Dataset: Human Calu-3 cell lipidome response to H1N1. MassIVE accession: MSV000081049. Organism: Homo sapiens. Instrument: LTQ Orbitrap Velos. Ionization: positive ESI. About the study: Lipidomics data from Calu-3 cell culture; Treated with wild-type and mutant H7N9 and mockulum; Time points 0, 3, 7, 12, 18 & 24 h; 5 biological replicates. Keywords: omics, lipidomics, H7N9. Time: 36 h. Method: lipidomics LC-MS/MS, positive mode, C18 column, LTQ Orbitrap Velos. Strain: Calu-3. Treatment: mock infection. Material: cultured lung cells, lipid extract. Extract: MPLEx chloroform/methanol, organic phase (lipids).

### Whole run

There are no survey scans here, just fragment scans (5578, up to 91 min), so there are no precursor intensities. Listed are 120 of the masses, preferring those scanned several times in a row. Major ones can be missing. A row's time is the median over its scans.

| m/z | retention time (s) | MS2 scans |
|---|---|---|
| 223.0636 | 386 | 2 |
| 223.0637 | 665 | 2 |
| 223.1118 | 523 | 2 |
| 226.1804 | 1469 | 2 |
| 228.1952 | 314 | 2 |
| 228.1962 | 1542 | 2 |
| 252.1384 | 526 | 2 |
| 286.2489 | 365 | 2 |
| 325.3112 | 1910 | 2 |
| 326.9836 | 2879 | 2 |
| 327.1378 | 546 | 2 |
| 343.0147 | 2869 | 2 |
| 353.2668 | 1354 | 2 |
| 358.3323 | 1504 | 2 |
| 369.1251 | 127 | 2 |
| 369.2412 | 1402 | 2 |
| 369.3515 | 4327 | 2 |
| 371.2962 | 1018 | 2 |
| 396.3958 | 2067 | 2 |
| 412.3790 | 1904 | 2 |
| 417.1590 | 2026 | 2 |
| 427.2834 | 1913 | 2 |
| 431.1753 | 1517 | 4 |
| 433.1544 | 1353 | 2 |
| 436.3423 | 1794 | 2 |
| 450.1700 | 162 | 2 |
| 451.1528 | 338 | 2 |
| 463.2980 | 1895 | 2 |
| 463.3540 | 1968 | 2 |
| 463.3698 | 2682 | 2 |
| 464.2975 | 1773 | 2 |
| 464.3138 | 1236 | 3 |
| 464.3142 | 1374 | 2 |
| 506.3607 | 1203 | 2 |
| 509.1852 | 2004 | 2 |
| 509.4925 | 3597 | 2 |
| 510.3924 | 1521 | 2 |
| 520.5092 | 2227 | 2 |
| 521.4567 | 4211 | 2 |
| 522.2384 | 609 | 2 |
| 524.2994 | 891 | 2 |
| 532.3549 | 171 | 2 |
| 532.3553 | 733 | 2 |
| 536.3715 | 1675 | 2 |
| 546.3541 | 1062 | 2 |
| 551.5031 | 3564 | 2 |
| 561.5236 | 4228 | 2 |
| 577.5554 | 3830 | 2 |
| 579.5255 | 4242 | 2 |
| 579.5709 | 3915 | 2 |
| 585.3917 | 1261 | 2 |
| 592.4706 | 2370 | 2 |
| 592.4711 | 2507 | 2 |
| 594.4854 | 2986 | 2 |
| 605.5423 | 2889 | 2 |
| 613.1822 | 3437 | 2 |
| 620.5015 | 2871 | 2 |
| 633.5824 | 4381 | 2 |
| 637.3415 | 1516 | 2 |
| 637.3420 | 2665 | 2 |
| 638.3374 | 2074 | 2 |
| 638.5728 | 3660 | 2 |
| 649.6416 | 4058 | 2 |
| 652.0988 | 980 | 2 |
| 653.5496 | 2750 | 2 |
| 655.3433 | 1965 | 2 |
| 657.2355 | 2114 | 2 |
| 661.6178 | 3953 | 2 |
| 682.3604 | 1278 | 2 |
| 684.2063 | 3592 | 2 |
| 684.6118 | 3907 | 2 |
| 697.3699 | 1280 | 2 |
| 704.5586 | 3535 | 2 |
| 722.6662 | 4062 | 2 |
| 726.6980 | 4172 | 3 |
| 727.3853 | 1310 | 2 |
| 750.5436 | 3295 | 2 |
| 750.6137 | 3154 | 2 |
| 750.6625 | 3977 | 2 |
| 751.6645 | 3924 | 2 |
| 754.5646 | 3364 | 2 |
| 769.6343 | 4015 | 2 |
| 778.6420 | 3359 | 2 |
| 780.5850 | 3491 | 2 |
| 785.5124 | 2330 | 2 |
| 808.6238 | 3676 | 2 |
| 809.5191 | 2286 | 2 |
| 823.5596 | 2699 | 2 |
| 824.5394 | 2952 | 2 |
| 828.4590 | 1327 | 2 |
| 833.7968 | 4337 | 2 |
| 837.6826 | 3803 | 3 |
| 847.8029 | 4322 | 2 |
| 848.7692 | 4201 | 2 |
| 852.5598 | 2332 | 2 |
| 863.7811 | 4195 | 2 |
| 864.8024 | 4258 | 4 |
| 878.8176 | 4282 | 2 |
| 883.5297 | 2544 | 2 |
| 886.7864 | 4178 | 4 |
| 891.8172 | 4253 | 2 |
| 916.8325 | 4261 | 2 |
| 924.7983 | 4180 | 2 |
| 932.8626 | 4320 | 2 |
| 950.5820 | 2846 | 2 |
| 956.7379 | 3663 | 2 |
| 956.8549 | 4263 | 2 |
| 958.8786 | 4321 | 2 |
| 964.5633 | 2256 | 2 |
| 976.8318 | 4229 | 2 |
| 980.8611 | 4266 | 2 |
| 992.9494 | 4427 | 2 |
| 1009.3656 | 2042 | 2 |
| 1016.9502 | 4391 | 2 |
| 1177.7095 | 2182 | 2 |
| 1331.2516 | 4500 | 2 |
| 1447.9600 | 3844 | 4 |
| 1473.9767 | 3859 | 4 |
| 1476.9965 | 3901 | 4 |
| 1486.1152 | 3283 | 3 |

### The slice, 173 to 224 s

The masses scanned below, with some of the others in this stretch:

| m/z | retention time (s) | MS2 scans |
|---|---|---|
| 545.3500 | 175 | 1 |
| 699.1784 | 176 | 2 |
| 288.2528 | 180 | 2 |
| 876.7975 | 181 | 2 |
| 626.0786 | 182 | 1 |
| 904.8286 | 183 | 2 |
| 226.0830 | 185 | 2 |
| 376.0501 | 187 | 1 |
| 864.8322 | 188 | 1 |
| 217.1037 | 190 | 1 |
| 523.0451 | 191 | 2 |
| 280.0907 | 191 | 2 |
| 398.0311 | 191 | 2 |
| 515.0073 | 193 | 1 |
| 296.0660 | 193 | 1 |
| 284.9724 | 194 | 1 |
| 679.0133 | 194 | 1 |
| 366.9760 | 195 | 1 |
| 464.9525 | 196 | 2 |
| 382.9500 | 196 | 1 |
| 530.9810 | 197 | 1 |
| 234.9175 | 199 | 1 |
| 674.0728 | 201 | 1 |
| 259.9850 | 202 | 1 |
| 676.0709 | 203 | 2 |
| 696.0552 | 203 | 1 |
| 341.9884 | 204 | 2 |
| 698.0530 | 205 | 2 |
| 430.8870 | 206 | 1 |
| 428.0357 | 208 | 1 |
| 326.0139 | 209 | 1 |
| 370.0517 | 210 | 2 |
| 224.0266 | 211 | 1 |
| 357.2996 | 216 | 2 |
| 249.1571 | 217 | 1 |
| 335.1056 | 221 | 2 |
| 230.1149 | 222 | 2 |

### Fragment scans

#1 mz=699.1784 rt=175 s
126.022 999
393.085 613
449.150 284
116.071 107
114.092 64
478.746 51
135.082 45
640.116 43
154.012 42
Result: By mass alone: 116.071 C5H10NO2+, 114.092 C6H12NO+.

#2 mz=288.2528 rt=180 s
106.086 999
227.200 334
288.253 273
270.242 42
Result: [M+H]+ of C16H33NO3; probably Lauryl diethanolamide, CCCCCCCCCCCC(=O)N(CCO)CCO or a near isomer. Likely class: Fatty Acyls.
Annotated peaks:
- m/z 288.253 precursor
- m/z 270.242 C16H32NO2+
- m/z 227.200 C14H27O2+
- m/z 106.086 C4H12NO2+
Structure candidates for C16H33NO3 [M+H]+, most likely first:
- Lauryl diethanolamide, CCCCCCCCCCCC(=O)N(CCO)CCO (0.43)
- not listed (0.57)

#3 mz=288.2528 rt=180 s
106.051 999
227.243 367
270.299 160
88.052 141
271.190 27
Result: Ion C16H34NO3+, likely [M+H]+ of C16H33NO3; structure open. A better scan would help confirm this.
Annotated peaks:
- m/z 106.051 C3H8NO3+
Structure candidates for C16H33NO3 [M+H]+, most likely first:
- Lauryl diethanolamide, CCCCCCCCCCCC(=O)N(CCO)CCO (0.27)
- not listed (0.73)

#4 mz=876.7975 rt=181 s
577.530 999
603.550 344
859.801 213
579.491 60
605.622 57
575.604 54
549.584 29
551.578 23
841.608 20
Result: The ion is C55H106NO6+. A better scan would help confirm this.

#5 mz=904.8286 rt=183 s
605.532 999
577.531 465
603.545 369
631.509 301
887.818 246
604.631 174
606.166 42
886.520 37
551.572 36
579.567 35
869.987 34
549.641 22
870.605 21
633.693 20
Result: The ion is C57H110NO6+. A better scan would help confirm this.

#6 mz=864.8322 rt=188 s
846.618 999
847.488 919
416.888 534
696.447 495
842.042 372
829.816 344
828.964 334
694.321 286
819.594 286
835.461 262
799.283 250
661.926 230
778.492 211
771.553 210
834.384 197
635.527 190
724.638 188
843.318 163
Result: Best ion formula, uncertain: C55H108NO5+. The selected precursor is its M+2 isotope peak.

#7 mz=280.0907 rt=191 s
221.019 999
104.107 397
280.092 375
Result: [M+Na]+ of C8H20NO6P, probably Glycero-3-phosphocholine, C[N+](C)(C)CCOP(=O)([O-])OCC(O)CO. Likely class: Glycerophospholipids.
Annotated peaks:
- m/z 280.092 precursor
- m/z 221.019 C5H11NaO6P+ (piece *CCOP(=O)([O-])OCC(O)CO)
- m/z 104.107 C5H14NO+ choline
Structure candidates for C8H20NO6P [M+Na]+, most likely first:
- Glycero-3-phosphocholine, C[N+](C)(C)CCOP(=O)([O-])OCC(O)CO (0.73)
- beta-glycerylphosphocholine, C[N+](C)(C)CCOP(=O)([O-])OC(CO)CO (0.07)
- not listed (0.20)

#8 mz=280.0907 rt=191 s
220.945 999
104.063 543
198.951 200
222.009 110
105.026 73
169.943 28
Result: The ion is C8H20NNaO6P+. A better scan would help confirm this. Some main peaks are unassigned, so the spectrum may be mixed.

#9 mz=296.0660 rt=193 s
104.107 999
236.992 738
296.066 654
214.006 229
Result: [M+K]+ of C8H20NO6P, probably Glycero-3-phosphocholine, C[N+](C)(C)CCOP(=O)([O-])OCC(O)CO. Likely class: Glycerophospholipids.
Annotated peaks:
- m/z 296.066 precursor
- m/z 236.992 C5H11KO6P+ (piece *CCOP(=O)([O-])OCC(O)CO)
- m/z 104.107 C5H14NO+ choline
Structure candidates for C8H20NO6P [M+K]+, most likely first:
- Glycero-3-phosphocholine, C[N+](C)(C)CCOP(=O)([O-])OCC(O)CO (0.74)
- not listed (0.26)

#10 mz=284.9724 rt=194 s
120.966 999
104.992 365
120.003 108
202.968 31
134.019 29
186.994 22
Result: Reads as inorganic or metal-containing ion.

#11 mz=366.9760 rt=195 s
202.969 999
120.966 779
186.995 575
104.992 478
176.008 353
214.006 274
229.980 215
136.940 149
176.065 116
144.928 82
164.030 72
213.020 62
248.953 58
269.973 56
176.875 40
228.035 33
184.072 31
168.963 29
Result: Likely salt cluster ion: C6H12O10PNa4+.

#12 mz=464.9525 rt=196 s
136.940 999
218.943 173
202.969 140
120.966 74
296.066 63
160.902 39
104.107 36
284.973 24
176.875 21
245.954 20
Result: Reads as inorganic or metal-containing ion.

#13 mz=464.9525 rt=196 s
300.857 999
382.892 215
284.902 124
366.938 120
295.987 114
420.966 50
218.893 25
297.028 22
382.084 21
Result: Reads as inorganic or metal-containing ion.

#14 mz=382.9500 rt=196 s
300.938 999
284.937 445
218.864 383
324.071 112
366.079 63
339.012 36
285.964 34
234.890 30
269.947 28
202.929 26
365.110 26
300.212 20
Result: Reads as inorganic or metal-containing ion.

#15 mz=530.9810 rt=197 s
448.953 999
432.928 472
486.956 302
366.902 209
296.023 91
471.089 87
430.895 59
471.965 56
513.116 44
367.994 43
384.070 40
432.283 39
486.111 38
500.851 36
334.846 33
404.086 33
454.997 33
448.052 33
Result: Reads as inorganic or metal-containing ion. A better scan would help confirm this.

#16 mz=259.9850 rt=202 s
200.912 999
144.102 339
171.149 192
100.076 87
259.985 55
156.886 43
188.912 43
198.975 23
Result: Neutral losses: C3H9N to 200.912.

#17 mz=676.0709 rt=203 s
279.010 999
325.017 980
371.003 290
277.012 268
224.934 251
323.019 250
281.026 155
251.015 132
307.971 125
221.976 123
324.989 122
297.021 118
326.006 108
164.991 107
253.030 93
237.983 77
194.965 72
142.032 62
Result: Not annotated.

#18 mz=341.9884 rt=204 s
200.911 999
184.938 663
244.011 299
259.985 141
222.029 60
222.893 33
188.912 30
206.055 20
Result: Reads as inorganic or metal-containing ion.

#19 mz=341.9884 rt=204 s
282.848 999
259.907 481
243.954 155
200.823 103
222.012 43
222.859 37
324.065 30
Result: Reads as inorganic or metal-containing ion.

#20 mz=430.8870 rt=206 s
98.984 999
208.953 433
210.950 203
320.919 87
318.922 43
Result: Reads as inorganic or metal-containing ion.

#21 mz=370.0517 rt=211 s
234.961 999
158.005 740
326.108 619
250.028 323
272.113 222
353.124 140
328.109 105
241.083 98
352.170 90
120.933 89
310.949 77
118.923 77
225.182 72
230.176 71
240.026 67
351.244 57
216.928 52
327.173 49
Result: The ion is C10H14N5NaO7P+. A better scan would help confirm this.

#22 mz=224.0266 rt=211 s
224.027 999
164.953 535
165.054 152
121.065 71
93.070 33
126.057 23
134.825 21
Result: Neutral losses: C3H9N to 164.953.

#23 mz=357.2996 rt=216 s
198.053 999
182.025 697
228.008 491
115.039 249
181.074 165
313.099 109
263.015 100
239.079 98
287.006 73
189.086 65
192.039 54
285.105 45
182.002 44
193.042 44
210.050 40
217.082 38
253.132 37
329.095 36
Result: Best ion formula, uncertain: C21H41O4+. A better scan would help confirm this. Some main peaks are unassigned, so the spectrum may be mixed.

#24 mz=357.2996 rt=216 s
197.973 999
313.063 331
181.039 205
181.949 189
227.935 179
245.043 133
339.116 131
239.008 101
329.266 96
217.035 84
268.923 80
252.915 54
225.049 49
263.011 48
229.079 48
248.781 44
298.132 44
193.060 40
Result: Best ion formula, uncertain: C21H41O4+. A better scan would help confirm this. Some main peaks are unassigned, so the spectrum may be mixed.

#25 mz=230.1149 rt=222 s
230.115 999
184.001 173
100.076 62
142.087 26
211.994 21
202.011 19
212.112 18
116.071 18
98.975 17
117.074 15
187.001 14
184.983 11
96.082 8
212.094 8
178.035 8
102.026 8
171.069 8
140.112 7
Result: By mass alone: 142.087 C7H12NO2+, 116.071 C5H10NO2+, 100.076 C5H10NO+.

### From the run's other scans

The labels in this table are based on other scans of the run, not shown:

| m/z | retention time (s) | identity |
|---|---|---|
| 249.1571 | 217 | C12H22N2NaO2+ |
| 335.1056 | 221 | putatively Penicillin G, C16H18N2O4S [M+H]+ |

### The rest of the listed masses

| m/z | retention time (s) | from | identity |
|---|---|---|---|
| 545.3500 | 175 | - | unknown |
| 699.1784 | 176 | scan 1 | unknown |
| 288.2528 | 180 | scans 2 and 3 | likely Lauryl diethanolamide or an isomer, C16H33NO3 [M+H]+, usually a lab contaminant |
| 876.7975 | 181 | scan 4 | probably C55H106NO6+ |
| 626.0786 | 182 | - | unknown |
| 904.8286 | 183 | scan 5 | probably C57H110NO6+ |
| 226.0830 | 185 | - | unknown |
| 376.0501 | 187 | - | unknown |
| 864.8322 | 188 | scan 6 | perhaps an isotope peak of C55H108NO5+ |
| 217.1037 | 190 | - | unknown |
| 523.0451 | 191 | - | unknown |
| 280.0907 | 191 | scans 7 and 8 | likely Glycero-3-phosphocholine, C8H20NO6P [M+Na]+ |
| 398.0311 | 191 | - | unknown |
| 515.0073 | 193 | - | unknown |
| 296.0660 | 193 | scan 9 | likely Glycero-3-phosphocholine, C8H20NO6P [M+K]+ |
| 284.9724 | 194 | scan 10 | probably an inorganic or metal-containing ion |
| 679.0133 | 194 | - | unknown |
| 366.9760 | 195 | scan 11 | probably a salt cluster ion |
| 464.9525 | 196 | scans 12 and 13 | probably an inorganic or metal-containing ion |
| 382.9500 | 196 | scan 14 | probably an inorganic or metal-containing ion |
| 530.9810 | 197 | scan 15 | probably an inorganic or metal-containing ion |
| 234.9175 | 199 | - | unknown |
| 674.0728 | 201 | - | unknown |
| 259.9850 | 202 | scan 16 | unknown |
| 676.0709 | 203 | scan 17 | unknown |
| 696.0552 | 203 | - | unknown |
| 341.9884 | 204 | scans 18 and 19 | probably an inorganic or metal-containing ion |
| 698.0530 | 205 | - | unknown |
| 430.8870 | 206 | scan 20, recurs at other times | probably an inorganic or metal-containing ion (perhaps background, or a peak's tail) |
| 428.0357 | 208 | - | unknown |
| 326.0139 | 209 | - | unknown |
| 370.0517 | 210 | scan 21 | probably C10H14N5NaO7P+ |
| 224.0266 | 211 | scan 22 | unknown |
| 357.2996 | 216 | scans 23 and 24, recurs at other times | tentatively C21H41O4+ (the spectrum may be mixed) (perhaps background, or a peak's tail) |
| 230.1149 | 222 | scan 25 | unknown |